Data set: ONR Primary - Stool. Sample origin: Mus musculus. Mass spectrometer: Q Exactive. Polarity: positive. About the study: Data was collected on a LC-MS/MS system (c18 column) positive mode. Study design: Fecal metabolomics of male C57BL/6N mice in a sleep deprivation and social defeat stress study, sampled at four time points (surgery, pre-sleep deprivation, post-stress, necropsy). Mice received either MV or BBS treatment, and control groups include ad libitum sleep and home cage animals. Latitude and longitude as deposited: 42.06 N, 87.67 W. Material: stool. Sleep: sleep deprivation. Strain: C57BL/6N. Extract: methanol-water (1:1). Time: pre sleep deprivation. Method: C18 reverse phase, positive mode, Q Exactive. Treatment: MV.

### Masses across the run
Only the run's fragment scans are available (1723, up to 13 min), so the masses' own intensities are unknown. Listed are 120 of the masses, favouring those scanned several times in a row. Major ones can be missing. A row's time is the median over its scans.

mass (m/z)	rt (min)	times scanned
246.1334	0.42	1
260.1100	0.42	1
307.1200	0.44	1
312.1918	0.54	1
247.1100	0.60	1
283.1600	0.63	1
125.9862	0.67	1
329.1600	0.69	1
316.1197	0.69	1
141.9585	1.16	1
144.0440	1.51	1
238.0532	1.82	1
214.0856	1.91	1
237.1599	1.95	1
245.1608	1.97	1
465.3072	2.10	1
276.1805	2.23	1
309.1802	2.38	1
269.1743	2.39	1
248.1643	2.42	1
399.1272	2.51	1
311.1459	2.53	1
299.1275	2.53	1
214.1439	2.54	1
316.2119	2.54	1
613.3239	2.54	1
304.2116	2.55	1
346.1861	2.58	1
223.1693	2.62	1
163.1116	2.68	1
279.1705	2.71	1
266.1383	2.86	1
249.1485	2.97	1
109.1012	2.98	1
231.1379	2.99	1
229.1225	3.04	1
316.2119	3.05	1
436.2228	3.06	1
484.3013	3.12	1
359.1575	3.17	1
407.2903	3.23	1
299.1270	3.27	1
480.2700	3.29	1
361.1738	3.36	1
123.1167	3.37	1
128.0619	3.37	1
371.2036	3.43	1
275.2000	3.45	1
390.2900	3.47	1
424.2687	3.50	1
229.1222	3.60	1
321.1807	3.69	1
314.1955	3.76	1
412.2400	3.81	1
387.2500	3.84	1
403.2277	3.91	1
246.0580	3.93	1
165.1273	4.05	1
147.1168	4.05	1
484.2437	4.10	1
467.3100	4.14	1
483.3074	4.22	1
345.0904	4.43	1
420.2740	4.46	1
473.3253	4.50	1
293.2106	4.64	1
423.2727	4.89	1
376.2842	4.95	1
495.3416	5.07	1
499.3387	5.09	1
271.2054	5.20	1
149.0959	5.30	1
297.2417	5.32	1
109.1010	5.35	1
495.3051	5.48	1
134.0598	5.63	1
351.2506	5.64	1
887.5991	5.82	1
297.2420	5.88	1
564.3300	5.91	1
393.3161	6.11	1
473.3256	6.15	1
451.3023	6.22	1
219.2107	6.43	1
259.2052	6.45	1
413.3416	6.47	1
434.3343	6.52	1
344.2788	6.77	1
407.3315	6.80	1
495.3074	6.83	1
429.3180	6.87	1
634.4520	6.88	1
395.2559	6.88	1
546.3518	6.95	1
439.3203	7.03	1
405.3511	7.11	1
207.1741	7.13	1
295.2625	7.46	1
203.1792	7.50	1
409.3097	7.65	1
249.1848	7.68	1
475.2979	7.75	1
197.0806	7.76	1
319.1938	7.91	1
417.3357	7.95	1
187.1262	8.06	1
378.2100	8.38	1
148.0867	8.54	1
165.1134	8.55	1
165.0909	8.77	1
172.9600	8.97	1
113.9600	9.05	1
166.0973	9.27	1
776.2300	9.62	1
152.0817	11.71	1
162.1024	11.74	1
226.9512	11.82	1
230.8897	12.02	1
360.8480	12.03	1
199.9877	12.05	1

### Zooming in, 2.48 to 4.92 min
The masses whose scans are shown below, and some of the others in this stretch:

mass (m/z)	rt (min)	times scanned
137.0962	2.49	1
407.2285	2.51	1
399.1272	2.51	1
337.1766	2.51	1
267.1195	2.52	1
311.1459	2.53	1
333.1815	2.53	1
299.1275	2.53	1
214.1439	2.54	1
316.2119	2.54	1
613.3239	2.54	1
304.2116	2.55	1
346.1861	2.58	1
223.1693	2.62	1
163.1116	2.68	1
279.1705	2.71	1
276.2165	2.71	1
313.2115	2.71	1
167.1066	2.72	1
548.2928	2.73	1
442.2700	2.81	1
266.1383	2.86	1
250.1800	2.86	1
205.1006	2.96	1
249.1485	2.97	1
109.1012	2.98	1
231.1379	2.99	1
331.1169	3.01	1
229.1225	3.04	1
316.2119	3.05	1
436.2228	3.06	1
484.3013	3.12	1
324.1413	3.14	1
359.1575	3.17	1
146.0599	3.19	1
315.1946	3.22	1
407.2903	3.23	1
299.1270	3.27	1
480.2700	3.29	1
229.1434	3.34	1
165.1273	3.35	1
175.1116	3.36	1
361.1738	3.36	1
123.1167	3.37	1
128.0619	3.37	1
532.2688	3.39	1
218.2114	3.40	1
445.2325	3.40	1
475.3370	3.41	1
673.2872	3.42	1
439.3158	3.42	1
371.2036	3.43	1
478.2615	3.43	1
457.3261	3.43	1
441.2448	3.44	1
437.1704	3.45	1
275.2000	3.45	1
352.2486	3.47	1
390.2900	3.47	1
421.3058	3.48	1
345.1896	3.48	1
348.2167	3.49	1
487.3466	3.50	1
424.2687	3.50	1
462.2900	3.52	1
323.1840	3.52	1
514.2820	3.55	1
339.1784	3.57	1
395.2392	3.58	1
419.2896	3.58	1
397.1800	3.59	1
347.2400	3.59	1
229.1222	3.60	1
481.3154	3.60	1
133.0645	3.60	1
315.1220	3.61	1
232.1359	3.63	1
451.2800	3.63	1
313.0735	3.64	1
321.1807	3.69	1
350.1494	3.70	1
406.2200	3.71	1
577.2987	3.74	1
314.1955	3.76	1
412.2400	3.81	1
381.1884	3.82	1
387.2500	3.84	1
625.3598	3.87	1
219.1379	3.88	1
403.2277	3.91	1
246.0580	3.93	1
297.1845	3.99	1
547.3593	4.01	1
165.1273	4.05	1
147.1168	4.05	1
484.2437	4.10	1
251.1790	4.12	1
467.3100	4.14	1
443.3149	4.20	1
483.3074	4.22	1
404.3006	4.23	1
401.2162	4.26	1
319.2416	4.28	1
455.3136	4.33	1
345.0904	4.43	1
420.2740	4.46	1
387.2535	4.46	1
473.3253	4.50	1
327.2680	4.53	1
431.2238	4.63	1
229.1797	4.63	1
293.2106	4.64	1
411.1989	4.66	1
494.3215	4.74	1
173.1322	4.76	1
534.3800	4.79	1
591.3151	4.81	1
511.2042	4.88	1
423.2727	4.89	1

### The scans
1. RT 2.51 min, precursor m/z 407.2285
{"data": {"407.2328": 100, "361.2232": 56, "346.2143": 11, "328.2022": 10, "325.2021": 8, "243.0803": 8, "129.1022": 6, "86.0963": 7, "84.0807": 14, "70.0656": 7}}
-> Precursor loses CH2O2 to 361.2232. Small ions: 129.1022 C6H13N2O+, 86.0963 C5H12N+, 84.0807 C5H10N+, 70.0656 C4H8N+. Tentative formulas, best first: C20H31N4O5+ 0.34. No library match.

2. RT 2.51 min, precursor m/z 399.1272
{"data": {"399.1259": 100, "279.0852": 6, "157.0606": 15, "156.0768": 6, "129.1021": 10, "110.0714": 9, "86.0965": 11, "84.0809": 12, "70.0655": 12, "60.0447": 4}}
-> [M+Na]+ of C17H20N4O6; best candidate, uncertain: Riboflavin, Cc1cc2nc3c(=O)[nH]c(=O)nc-3n(CC(O)C(O)C(O)CO)c2cc1C.
Possible structures for C17H20N4O6 [M+Na]+ (probability): Riboflavin, Cc1cc2nc3c(=O)[nH]c(=O)nc-3n(CC(O)C(O)C(O)CO)c2cc1C: 70% | other: 30%
Peak assignments: 60.0447 = C2H6NO+ | 70.0655 = C4H8N+ | 84.0809 = C5H10N+ | 86.0965 = C5H12N+ | 110.0714 = C5H8N3+ | 129.1021 = C6H13N2O+ | 156.0768 = C6H10N3O2+ | 157.0606 = C6H9N2O3+ | 399.1259 = C17H20N4NaO6+ precursor

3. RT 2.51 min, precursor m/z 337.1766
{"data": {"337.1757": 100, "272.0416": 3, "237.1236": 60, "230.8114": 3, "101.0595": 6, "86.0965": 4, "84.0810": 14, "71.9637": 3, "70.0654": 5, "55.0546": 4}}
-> Tentative composition C17H25N2O5+. This scan alone may not settle the call.
Peak assignments: 55.0546 = C4H7+ | 70.0654 = C4H8N+ | 84.0810 = C5H10N+ | 86.0965 = C5H12N+ | 101.0595 = C5H9O2+ | 237.1236 = C12H17N2O3+ | 337.1757 = C17H25N2O5+ precursor

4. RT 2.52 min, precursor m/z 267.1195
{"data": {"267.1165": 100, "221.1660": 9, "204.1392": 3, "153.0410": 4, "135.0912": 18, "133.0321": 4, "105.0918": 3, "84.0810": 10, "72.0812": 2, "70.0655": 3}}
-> Small ions: 135.0912 C8H11N2+, 72.0812 C4H10N+, 70.0655 C4H8N+. Formula: undetermined. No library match.

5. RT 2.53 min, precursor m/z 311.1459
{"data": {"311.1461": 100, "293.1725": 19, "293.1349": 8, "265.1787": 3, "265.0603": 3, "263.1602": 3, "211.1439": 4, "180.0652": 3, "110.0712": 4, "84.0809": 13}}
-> Precursor loses H2O to 293.1349. Small ions: 110.0712 C5H8N3+, 84.0809 C5H10N+. Formula: undetermined. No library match.

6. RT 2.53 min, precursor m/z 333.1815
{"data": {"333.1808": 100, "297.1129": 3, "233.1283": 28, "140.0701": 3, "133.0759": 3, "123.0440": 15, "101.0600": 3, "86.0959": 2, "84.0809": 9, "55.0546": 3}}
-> Tentative composition C18H25N2O4+. This scan alone may not settle the call.
Peak assignments: 55.0546 = C4H7+ | 84.0809 = C5H10N+ | 86.0959 = C5H12N+ | 101.0600 = C5H9O2+ | 123.0440 = C7H7O2+ | 133.0759 = C8H9N2+ | 140.0701 = C7H10NO2+ | 233.1283 = C13H17N2O2+ | 333.1808 = C18H25N2O4+ precursor

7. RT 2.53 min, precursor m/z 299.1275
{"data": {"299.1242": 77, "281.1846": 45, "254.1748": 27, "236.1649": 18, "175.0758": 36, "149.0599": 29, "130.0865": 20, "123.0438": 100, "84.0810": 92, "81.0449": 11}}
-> Small ions: 130.0865 C6H12NO2+, 123.0438 C7H7O2+, 84.0810 C5H10N+, 81.0449 C4H5N2+. Formula: undetermined. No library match.

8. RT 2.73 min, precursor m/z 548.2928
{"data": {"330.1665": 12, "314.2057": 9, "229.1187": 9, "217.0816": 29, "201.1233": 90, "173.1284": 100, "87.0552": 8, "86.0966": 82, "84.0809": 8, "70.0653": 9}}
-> Small ions: 173.1284 C8H17N2O2+, 87.0552 C3H7N2O+, 86.0966 C5H12N+, 84.0809 C5H10N+, 70.0653 C4H8N+. Formula: undetermined. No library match.

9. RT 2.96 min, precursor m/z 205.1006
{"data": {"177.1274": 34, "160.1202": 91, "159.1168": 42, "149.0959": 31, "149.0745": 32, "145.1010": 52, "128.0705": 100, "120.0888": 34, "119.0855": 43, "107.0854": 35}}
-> Tentative composition C8H17N2O2S+. This scan alone may not settle the call.
Peak assignments: 107.0854 = C8H11+ | 128.0705 = C6H10NO2+ loss of C2H7NS | 149.0745 = C5H13N2OS+ loss of C3H4O

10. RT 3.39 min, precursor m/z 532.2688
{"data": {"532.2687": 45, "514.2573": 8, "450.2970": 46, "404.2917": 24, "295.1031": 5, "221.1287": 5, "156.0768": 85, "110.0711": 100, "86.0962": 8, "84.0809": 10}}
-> Small ions: 156.0768 C6H10N3O2+, 110.0711 C5H8N3+, 86.0962 C5H12N+, 84.0809 C5H10N+. Tentative formulas, best first: C24H42N3O8S+ 0.09. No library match.

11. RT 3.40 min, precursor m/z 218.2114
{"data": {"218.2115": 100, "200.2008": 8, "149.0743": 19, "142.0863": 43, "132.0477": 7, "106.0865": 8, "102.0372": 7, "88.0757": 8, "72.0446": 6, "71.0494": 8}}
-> Ion formula C12H28NO2+; adduct and structure open.

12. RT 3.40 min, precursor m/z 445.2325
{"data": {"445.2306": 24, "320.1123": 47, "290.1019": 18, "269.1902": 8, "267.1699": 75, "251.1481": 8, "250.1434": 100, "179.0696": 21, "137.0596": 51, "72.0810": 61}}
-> [M+H]+ of C24H32N2O6; best candidate, uncertain: JBIR-94, COc1cc(CCC(=O)NCCCCNC(=O)CCc2ccc(O)c(OC)c2)ccc1O. Likely class: Phenols.
Possible structures for C24H32N2O6 [M+H]+ (probability): JBIR-94, COc1cc(CCC(=O)NCCCCNC(=O)CCc2ccc(O)c(OC)c2)ccc1O: 66% | other: 34%
Peak assignments: 72.0810 = C4H10N+ | 137.0596 = C8H9O2+ | 179.0696 = C10H11O3+ | 250.1434 = C14H20NO3+ | 267.1699 = C14H23N2O3+ | 269.1902 = C19H25O+ | 290.1019 = C15H16NO5+ | 320.1123 = C16H18NO6+ | 445.2306 = C24H33N2O6+ precursor

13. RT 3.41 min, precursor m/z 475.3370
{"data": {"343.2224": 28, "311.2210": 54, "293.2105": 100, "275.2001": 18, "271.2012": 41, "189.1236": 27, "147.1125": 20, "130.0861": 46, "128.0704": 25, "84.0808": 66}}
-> Tentative composition C24H47N2O7+.
Peak assignments: 84.0808 = C5H10N+ | 128.0704 = C6H10NO2+ | 130.0861 = C6H12NO2+ | 147.1125 = C6H15N2O2+ | 189.1236 = C8H17N2O3+ | 271.2012 = C14H27N2O3+ | 311.2210 = C18H31O4+ | 343.2224 = C17H31N2O5+

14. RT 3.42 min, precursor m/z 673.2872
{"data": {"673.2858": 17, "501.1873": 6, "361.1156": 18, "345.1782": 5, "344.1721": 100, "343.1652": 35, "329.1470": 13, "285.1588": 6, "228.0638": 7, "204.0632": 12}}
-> Tentative formulas, best first: C39H42N2NaO7+ 0.22. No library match.

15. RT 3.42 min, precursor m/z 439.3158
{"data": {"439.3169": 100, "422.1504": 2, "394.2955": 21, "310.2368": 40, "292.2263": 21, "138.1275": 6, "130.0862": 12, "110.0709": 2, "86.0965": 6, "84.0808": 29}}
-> Tentative composition C24H43N2O5+. This scan alone may not settle the call.
Peak assignments: 84.0808 = C5H10N+ | 86.0965 = C5H12N+ | 130.0862 = C6H12NO2+ | 138.1275 = C9H16N+ | 292.2263 = C18H30NO2+ | 310.2368 = C18H32NO3+ | 394.2955 = C23H40NO4+ loss of CH3NO | 439.3169 = C24H43N2O5+ precursor

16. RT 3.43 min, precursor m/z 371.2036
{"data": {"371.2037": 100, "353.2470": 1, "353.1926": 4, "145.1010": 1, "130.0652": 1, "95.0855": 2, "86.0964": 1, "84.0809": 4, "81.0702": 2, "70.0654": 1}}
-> Precursor loses H2O to 353.1926. Small ions: 145.1010 C11H13+, 130.0652 C9H8N+, 95.0855 C7H11+, 86.0964 C5H12N+, 84.0809 C5H10N+, 81.0702 C6H9+, 70.0654 C4H8N+. Formula: undetermined. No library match.

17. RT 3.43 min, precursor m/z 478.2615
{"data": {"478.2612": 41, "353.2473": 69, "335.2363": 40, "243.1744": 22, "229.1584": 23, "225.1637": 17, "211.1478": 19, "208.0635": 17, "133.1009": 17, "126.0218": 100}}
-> Ion C26H40NO5S+, likely [M+H-2H2O]+ of C26H43NO7S; structure open. Likely class: Steroids and steroid derivatives.
Possible structures (probability): CC(CCC(=O)NCCS(=O)(=O)O)C1CCC2C3C=CC4CC(=O)CCC4(C)C3CC(O)C12C as [M+H-H2O]+ (in silico): 7% | CC(CCC(=O)NCCS(=O)(=O)O)C1CCC2=C3CCC4CC(=O)CCC4(C)C3C=CC21C as [M+H]+ (in silico): 4% | other: 89%
Peak assignments: 126.0218 = C2H8NO3S+ | 133.1009 = C10H13+ | 208.0635 = C7H14NO4S+ | 211.1478 = C16H19+ | 225.1637 = C17H21+ | 229.1584 = C16H21O+ | 243.1744 = C17H23O+ | 335.2363 = C24H31O+ | 353.2473 = C24H33O2+ | 478.2612 = C26H40NO5S+ precursor

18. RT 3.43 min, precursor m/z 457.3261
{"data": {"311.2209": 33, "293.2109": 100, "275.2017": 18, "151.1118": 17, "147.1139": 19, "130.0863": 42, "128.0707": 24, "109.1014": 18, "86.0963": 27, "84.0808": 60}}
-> Tentative composition C24H45N2O6+. This scan alone may not settle the call.
Peak assignments: 84.0808 = C5H10N+ | 86.0963 = C5H12N+ | 109.1014 = C8H13+ | 128.0707 = C6H10NO2+ | 130.0863 = C6H12NO2+ | 151.1118 = C10H15O+ | 293.2109 = C18H29O3+ | 311.2209 = C18H31O4+

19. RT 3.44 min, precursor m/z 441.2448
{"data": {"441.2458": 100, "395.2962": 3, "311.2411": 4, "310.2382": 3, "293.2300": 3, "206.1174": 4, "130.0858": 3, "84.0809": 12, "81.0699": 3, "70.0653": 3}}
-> Small ions: 130.0858 C6H12NO2+, 84.0809 C5H10N+, 81.0699 C6H9+, 70.0653 C4H8N+. Formula: undetermined. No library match.

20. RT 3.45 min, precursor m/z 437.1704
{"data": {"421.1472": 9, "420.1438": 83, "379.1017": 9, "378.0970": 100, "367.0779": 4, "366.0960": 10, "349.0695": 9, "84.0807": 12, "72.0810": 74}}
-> Tentative composition C24H25N2O6+.
Peak assignments: 72.0810 = C4H10N+ | 84.0807 = C5H10N+ | 349.0695 = C20H13O6+ loss of C4H12N2 | 366.0960 = C20H16NO6+ loss of C4H9N | 378.0970 = C21H16NO6+ loss of C3H9N | 420.1438 = C24H22NO6+ loss of NH3

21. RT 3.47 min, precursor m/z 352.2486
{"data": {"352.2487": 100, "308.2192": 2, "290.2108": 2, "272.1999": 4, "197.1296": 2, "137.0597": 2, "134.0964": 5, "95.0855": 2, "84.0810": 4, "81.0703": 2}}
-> Tentative composition C20H34NO4+.
Peak assignments: 81.0703 = C6H9+ | 84.0810 = C5H10N+ | 95.0855 = C7H11+ | 134.0964 = C9H12N+ | 137.0597 = C8H9O2+ | 272.1999 = C18H26NO+ | 290.2108 = C18H28NO2+ loss of C2H6O2 | 352.2487 = C20H34NO4+ precursor

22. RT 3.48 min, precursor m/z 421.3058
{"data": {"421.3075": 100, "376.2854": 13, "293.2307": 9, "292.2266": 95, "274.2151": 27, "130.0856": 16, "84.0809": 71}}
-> Tentative composition C24H41N2O4+.
Peak assignments: 84.0809 = C5H10N+ | 130.0856 = C6H12NO2+ | 292.2266 = C18H30NO2+ | 376.2854 = C23H38NO3+ loss of CH3NO | 421.3075 = C24H41N2O4+ precursor

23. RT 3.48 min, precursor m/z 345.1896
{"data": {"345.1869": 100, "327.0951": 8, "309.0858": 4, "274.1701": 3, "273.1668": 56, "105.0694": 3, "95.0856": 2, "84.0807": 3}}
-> Tentative composition C15H30NaO7+. This scan alone may not settle the call.
Possible structures for C15H30O7 [M+Na]+ (probability): CC(O)COC(C)COC(C)COC(C)COCCC(=O)O: 14% | CC(O)COC(C)COC(C)COC(C)COC(C)C(=O)O (in silico): 8% | CCCCOCCOCCOCCOCCOCCC(=O)O: 5% | other: 73%
Peak assignments: 95.0856 = C7H11+ | 105.0694 = C8H9+ | 273.1668 = C12H26NaO5+ loss of C3H4O2 | 345.1869 = C15H30NaO7+ precursor

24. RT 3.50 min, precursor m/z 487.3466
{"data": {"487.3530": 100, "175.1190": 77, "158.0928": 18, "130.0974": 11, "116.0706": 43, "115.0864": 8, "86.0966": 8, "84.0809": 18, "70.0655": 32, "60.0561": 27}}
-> Small ions: 130.0974 C5H12N3O+, 116.0706 C5H10NO2+, 115.0864 C5H11N2O+, 86.0966 C5H12N+, 84.0809 C5H10N+, 70.0655 C4H8N+. Formula: undetermined. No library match.

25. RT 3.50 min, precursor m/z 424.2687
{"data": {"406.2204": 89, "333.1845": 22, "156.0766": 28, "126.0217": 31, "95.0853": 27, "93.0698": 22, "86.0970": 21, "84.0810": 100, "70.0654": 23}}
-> Small ions: 156.0766 C6H10N3O2+, 95.0853 C7H11+, 93.0698 C7H9+, 86.0970 C5H12N+, 84.0810 C5H10N+, 70.0654 C4H8N+. Formula: undetermined. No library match.

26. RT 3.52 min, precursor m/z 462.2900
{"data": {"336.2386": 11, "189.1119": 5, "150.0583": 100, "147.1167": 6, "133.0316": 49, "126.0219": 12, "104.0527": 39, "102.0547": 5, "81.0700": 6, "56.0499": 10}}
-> Tentative composition C23H44NO6S+. This scan alone may not settle the call.
Peak assignments: 56.0499 = C3H6N+ | 81.0700 = C6H9+ | 102.0547 = C4H8NO2+ | 104.0527 = C4H10NS+ | 126.0219 = C2H8NO3S+ | 133.0316 = C5H9O2S+ | 147.1167 = C11H15+ | 150.0583 = C5H12NO2S+ | 189.1119 = C9H17O4+ | 336.2386 = C16H34NO6+

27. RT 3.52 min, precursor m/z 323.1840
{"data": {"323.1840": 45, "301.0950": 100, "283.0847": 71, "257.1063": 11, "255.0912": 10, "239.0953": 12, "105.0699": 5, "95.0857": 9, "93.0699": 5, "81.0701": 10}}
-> Tentative composition C18H27O5+. This scan alone may not settle the call. Much of the strong signal is not assigned to this ion.

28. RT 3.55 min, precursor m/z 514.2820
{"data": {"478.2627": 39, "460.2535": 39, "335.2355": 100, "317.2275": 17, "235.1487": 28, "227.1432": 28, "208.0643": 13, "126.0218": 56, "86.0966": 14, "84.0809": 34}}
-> Ion C26H44NO7S+, likely [M+H]+ of C26H43NO7S; structure open. Likely class: Steroids and steroid derivatives.
Possible structures for C26H43NO7S [M+H]+ (probability): 7-oxo-taurodeoxycholate, CC(CCC(=O)NCCS(=O)(=O)O)C1CCC2C3C(=O)CC4CC(O)CCC4(C)C3CC(O)C12C: 54% | other: 46%
Peak assignments: 84.0809 = C5H10N+ | 86.0966 = C5H12N+ | 126.0218 = C2H8NO3S+ | 208.0643 = C7H14NO4S+ | 227.1432 = C16H19O+ | 235.1487 = C18H19+ | 335.2355 = C24H31O+ | 478.2627 = C26H40NO5S+ loss of 2 H2O

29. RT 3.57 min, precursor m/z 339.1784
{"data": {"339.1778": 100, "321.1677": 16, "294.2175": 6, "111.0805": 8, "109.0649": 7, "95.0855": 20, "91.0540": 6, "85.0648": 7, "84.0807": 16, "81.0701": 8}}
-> Precursor loses H2O to 321.1677. Small ions: 111.0805 C7H11O+, 109.0649 C7H9O+, 95.0855 C7H11+, 91.0540 C7H7+, 85.0648 C5H9O+, 84.0807 C5H10N+, 81.0701 C6H9+. Tentative formulas, best first: C12H28N4O5P+ 0.42; C17H24N4NaO2+ 0.15. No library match.

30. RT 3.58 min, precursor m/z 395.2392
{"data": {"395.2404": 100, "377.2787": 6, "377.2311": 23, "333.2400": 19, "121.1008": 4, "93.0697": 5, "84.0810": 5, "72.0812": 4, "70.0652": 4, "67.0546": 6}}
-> Small ions: 121.1008 C9H13+, 93.0697 C7H9+, 84.0810 C5H10N+, 72.0812 C4H10N+, 70.0652 C4H8N+, 67.0546 C5H7+. Formula: undetermined. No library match.

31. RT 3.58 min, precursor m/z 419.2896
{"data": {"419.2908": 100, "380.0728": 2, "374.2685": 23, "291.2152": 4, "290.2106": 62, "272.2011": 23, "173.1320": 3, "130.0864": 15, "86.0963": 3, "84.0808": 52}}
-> Precursor loses CH3NO to 374.2685. Tentative formulas, best first: C24H39N2O4+ 0.65. The first would be C24H38N2O4 as [M+H]+. If C24H39N2O4+: peaks explained: 374.2685 C23H36NO3+, 290.2106 C18H28NO2+, 272.2011 C18H26NO+, 173.1320 C13H17+, 130.0864 C6H12NO2+, 86.0963 C5H12N+, 84.0808 C5H10N+. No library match.

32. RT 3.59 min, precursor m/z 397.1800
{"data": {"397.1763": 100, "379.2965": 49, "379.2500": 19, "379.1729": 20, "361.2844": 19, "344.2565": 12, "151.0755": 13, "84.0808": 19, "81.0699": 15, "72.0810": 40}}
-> Small ions: 151.0755 C9H11O2+, 84.0808 C5H10N+, 81.0699 C6H9+, 72.0810 C4H10N+. Formula: undetermined. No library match.

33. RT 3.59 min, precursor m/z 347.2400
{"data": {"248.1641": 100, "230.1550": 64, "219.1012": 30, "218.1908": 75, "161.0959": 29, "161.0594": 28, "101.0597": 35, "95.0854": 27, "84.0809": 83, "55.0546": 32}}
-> Small ions: 101.0597 C5H9O2+, 95.0854 C7H11+, 84.0809 C5H10N+, 55.0546 C4H7+. Formula: undetermined. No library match.

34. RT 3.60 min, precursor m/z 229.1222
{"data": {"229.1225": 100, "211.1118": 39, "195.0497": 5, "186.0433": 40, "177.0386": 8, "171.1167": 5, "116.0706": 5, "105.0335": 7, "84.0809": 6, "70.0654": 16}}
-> Precursor loses H2O to 211.1118. Small ions: 171.1167 C13H15+, 84.0809 C5H10N+, 70.0654 C4H8N+. Formula: undetermined. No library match.

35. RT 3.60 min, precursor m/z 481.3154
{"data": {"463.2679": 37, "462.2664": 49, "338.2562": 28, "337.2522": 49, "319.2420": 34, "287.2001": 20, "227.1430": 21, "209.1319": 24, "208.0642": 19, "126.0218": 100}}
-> Ion C27H45O7+, likely [M+H]+ of C27H44O7; structure open. This scan alone may not settle the call.
Peak assignments: 209.1319 = C16H17+ | 227.1430 = C16H19O+ | 287.2001 = C19H27O2+ | 319.2420 = C24H31+ | 337.2522 = C24H33O+

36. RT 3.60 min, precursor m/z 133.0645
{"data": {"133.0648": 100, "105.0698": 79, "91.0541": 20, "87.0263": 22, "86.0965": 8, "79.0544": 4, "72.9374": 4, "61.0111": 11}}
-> Precursor loses CO to 105.0698, C2H2O to 91.0541. Small ions: 105.0698 C8H9+, 91.0541 C7H7+, 86.0965 C5H12N+, 79.0544 C6H7+. Formula: undetermined. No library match.

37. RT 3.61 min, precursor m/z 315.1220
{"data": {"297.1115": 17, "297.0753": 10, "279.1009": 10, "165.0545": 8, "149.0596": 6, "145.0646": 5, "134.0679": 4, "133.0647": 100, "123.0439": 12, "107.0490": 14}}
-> Ion C18H19O5+, likely [M+H]+ of C18H18O5; structure open. Likely class: Furanoid lignans.
Possible structures for C18H18O5 [M+H]+ (probability): 5-Hydroxyenterolactone, O=C1OCC(Cc2cccc(O)c2)C1Cc1cc(O)cc(O)c1: 26% | 4'-Hydroxyenterolactone, O=C1OCC(Cc2ccc(O)c(O)c2)C1Cc1cccc(O)c1: 10% | 4-Hydroxyenterolactone, O=C1OCC(Cc2cccc(O)c2)C1Cc1ccc(O)c(O)c1: 8% | 6'-Hydroxyenterolactone, O=C1OCC(Cc2cc(O)ccc2O)C1Cc1cccc(O)c1: 4% | 6-Hydroxyenterolactone, O=C1OCC(Cc2cccc(O)c2)C1Cc1cc(O)ccc1O: 4% | other: 48%
Peak assignments: 107.0490 = C7H7O+ | 123.0439 = C7H7O2+ | 133.0647 = C9H9O+ | 145.0646 = C10H9O+ | 149.0596 = C9H9O2+ | 165.0545 = C9H9O3+ | 279.1009 = C18H15O3+ loss of 2 H2O | 297.1115 = C18H17O4+ loss of H2O

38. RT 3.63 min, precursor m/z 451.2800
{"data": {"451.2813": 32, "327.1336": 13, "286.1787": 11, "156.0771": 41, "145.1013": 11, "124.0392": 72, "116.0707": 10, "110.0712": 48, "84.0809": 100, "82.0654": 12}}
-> Tentative composition C24H39N2O6+. This scan alone may not settle the call.
Peak assignments: 82.0654 = C5H8N+ | 84.0809 = C5H10N+ | 116.0707 = C5H10NO2+ | 124.0392 = C6H6NO2+ | 145.1013 = C11H13+ | 451.2813 = C24H39N2O6+ precursor

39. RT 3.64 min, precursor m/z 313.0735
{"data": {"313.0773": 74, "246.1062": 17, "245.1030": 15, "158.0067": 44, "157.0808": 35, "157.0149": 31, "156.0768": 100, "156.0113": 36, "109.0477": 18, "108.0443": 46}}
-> Small ions: 108.0443 C6H6NO+. Formula: undetermined. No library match.

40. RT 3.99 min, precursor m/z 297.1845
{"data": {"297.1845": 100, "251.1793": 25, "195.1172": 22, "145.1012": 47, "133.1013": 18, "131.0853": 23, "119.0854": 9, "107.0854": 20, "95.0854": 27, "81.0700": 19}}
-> Precursor loses CH2O2 to 251.1793. Small ions: 145.1012 C11H13+, 133.1013 C10H13+, 131.0853 C10H11+, 119.0854 C9H11+, 107.0854 C8H11+, 95.0854 C7H11+, 81.0700 C6H9+. Formula: undetermined. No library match.

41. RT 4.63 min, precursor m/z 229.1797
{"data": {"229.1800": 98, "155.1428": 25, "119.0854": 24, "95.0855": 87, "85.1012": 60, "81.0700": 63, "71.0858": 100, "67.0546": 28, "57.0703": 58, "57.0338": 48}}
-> Probably MG 10:0, C13H26O4, as [M+H-H2O]+.
Peak assignments: 57.0338 = C3H5O+ | 57.0703 = C4H9+ | 67.0546 = C5H7+ | 71.0858 = C5H11+ | 81.0700 = C6H9+ | 85.1012 = C6H13+ | 95.0855 = C7H11+ | 119.0854 = C9H11+ | 155.1428 = C10H19O+ loss of C3H6O2 | 229.1800 = C13H25O3+ precursor

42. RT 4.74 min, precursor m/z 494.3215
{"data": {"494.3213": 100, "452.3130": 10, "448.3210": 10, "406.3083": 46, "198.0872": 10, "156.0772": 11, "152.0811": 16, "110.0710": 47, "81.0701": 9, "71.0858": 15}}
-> Ion C26H44N3O6+, likely [M+H]+ of C26H43N3O6; structure open. Likely class: Carboxylic acids and derivatives.
Possible structures for C26H43N3O6 [M+H]+ (probability): CC(=O)N(C(=O)CCCCCCCCCCCCCCCCC(=O)O)C(Cc1cnc[nH]1)C(=O)O (in silico): 17% | other: 83%
Peak assignments: 71.0858 = C5H11+ | 81.0701 = C6H9+ | 110.0710 = C5H8N3+ | 152.0811 = C7H10N3O+ | 156.0772 = C6H10N3O2+ | 198.0872 = C8H12N3O3+ | 406.3083 = C25H42O4+• | 494.3213 = C26H44N3O6+ precursor

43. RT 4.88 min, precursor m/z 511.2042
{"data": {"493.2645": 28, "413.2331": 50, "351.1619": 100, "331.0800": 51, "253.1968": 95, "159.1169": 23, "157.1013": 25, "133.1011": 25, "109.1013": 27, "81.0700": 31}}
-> Small ions: 159.1169 C12H15+, 157.1013 C12H13+, 133.1011 C10H13+, 109.1013 C8H13+, 81.0700 C6H9+. Formula: undetermined. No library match.

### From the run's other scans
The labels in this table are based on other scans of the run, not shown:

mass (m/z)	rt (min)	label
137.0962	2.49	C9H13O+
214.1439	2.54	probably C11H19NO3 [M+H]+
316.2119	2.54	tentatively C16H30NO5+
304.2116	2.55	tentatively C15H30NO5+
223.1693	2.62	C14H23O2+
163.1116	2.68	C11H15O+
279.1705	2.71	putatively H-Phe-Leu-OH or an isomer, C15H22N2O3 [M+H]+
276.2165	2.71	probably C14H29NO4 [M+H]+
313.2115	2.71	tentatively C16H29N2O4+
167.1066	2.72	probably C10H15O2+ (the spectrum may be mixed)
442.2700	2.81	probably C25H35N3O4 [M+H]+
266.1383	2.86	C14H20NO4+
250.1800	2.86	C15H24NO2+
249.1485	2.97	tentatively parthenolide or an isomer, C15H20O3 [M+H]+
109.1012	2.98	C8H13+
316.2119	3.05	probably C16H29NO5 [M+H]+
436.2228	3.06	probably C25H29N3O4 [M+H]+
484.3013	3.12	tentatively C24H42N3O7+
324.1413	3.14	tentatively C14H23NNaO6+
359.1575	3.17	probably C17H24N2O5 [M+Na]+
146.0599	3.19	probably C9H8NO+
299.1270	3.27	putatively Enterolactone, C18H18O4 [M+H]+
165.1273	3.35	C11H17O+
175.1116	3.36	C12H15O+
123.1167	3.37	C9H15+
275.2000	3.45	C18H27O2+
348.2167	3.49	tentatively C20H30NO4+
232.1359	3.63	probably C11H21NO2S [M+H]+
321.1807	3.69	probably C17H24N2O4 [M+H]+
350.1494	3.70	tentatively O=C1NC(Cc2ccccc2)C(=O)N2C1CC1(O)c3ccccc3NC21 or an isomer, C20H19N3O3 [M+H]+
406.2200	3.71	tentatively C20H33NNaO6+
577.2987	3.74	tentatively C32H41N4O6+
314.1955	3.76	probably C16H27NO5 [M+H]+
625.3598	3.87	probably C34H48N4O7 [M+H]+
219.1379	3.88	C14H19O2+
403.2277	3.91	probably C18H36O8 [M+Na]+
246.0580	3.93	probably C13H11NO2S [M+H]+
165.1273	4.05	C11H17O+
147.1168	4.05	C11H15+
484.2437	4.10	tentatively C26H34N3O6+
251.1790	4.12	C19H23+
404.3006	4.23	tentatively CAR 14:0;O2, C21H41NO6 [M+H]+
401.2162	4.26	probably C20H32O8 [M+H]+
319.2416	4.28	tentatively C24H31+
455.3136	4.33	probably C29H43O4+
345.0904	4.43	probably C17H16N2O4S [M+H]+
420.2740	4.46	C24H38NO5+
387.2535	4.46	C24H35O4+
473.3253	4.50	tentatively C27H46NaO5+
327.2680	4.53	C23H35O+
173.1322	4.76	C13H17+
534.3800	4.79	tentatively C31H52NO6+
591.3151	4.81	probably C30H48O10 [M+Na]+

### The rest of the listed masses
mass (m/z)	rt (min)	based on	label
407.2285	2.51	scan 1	no label
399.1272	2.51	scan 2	tentatively Riboflavin, C17H20N4O6 [M+Na]+
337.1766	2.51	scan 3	tentatively C17H25N2O5+
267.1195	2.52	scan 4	no label
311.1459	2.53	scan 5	no label
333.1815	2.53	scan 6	tentatively C18H25N2O4+
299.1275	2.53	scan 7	no label
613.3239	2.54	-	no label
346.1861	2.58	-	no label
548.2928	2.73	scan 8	no label
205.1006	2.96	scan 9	tentatively C8H17N2O2S+
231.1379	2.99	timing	probably [M+H-H2O]+ of the molecule that gives 249.1485 (tentatively parthenolide or an isomer)
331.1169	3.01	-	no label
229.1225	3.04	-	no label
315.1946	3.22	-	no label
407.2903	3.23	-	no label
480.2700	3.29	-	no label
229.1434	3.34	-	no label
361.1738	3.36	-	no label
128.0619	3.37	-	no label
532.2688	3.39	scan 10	no label
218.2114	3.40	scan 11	probably C12H28NO2+
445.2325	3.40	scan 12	tentatively JBIR-94, C24H32N2O6 [M+H]+
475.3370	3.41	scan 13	tentatively C24H47N2O7+
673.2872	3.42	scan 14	no label
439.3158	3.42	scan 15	tentatively C24H43N2O5+
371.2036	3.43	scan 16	no label
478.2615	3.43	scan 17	probably C26H43NO7S [M+H-2H2O]+
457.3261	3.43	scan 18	tentatively C24H45N2O6+
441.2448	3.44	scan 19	no label
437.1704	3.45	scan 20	tentatively C24H25N2O6+
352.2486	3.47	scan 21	tentatively C20H34NO4+
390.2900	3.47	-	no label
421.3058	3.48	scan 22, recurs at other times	tentatively C24H41N2O4+ (perhaps background, or a peak's tail)
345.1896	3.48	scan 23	tentatively C15H30NaO7+
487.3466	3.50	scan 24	no label
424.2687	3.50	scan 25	no label
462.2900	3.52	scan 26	tentatively C23H44NO6S+
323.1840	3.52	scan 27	tentatively C18H27O5+ (the spectrum may be mixed)
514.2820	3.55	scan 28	probably C26H43NO7S [M+H]+
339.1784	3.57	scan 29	no label
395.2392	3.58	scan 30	no label
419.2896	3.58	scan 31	no label
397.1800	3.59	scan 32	no label
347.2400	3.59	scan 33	no label
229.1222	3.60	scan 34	no label
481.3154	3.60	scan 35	probably C27H44O7 [M+H]+
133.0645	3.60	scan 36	no label
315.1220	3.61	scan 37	probably C18H18O5 [M+H]+
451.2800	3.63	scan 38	tentatively C24H39N2O6+
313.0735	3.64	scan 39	no label
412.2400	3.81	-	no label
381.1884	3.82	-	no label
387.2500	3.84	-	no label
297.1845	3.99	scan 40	no label
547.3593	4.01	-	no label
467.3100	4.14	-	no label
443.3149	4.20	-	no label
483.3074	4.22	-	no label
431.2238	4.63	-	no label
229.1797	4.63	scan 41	likely MG 10:0, C13H26O4 [M+H-H2O]+
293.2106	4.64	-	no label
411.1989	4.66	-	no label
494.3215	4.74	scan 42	probably C26H43N3O6 [M+H]+
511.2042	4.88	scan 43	no label
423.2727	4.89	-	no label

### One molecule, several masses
- At 2.97 min, 2 masses probably come from one molecule, tentatively parthenolide or an isomer (C15H20O3): 249.1485 [M+H]+ and 231.1379 [M+H-H2O]+.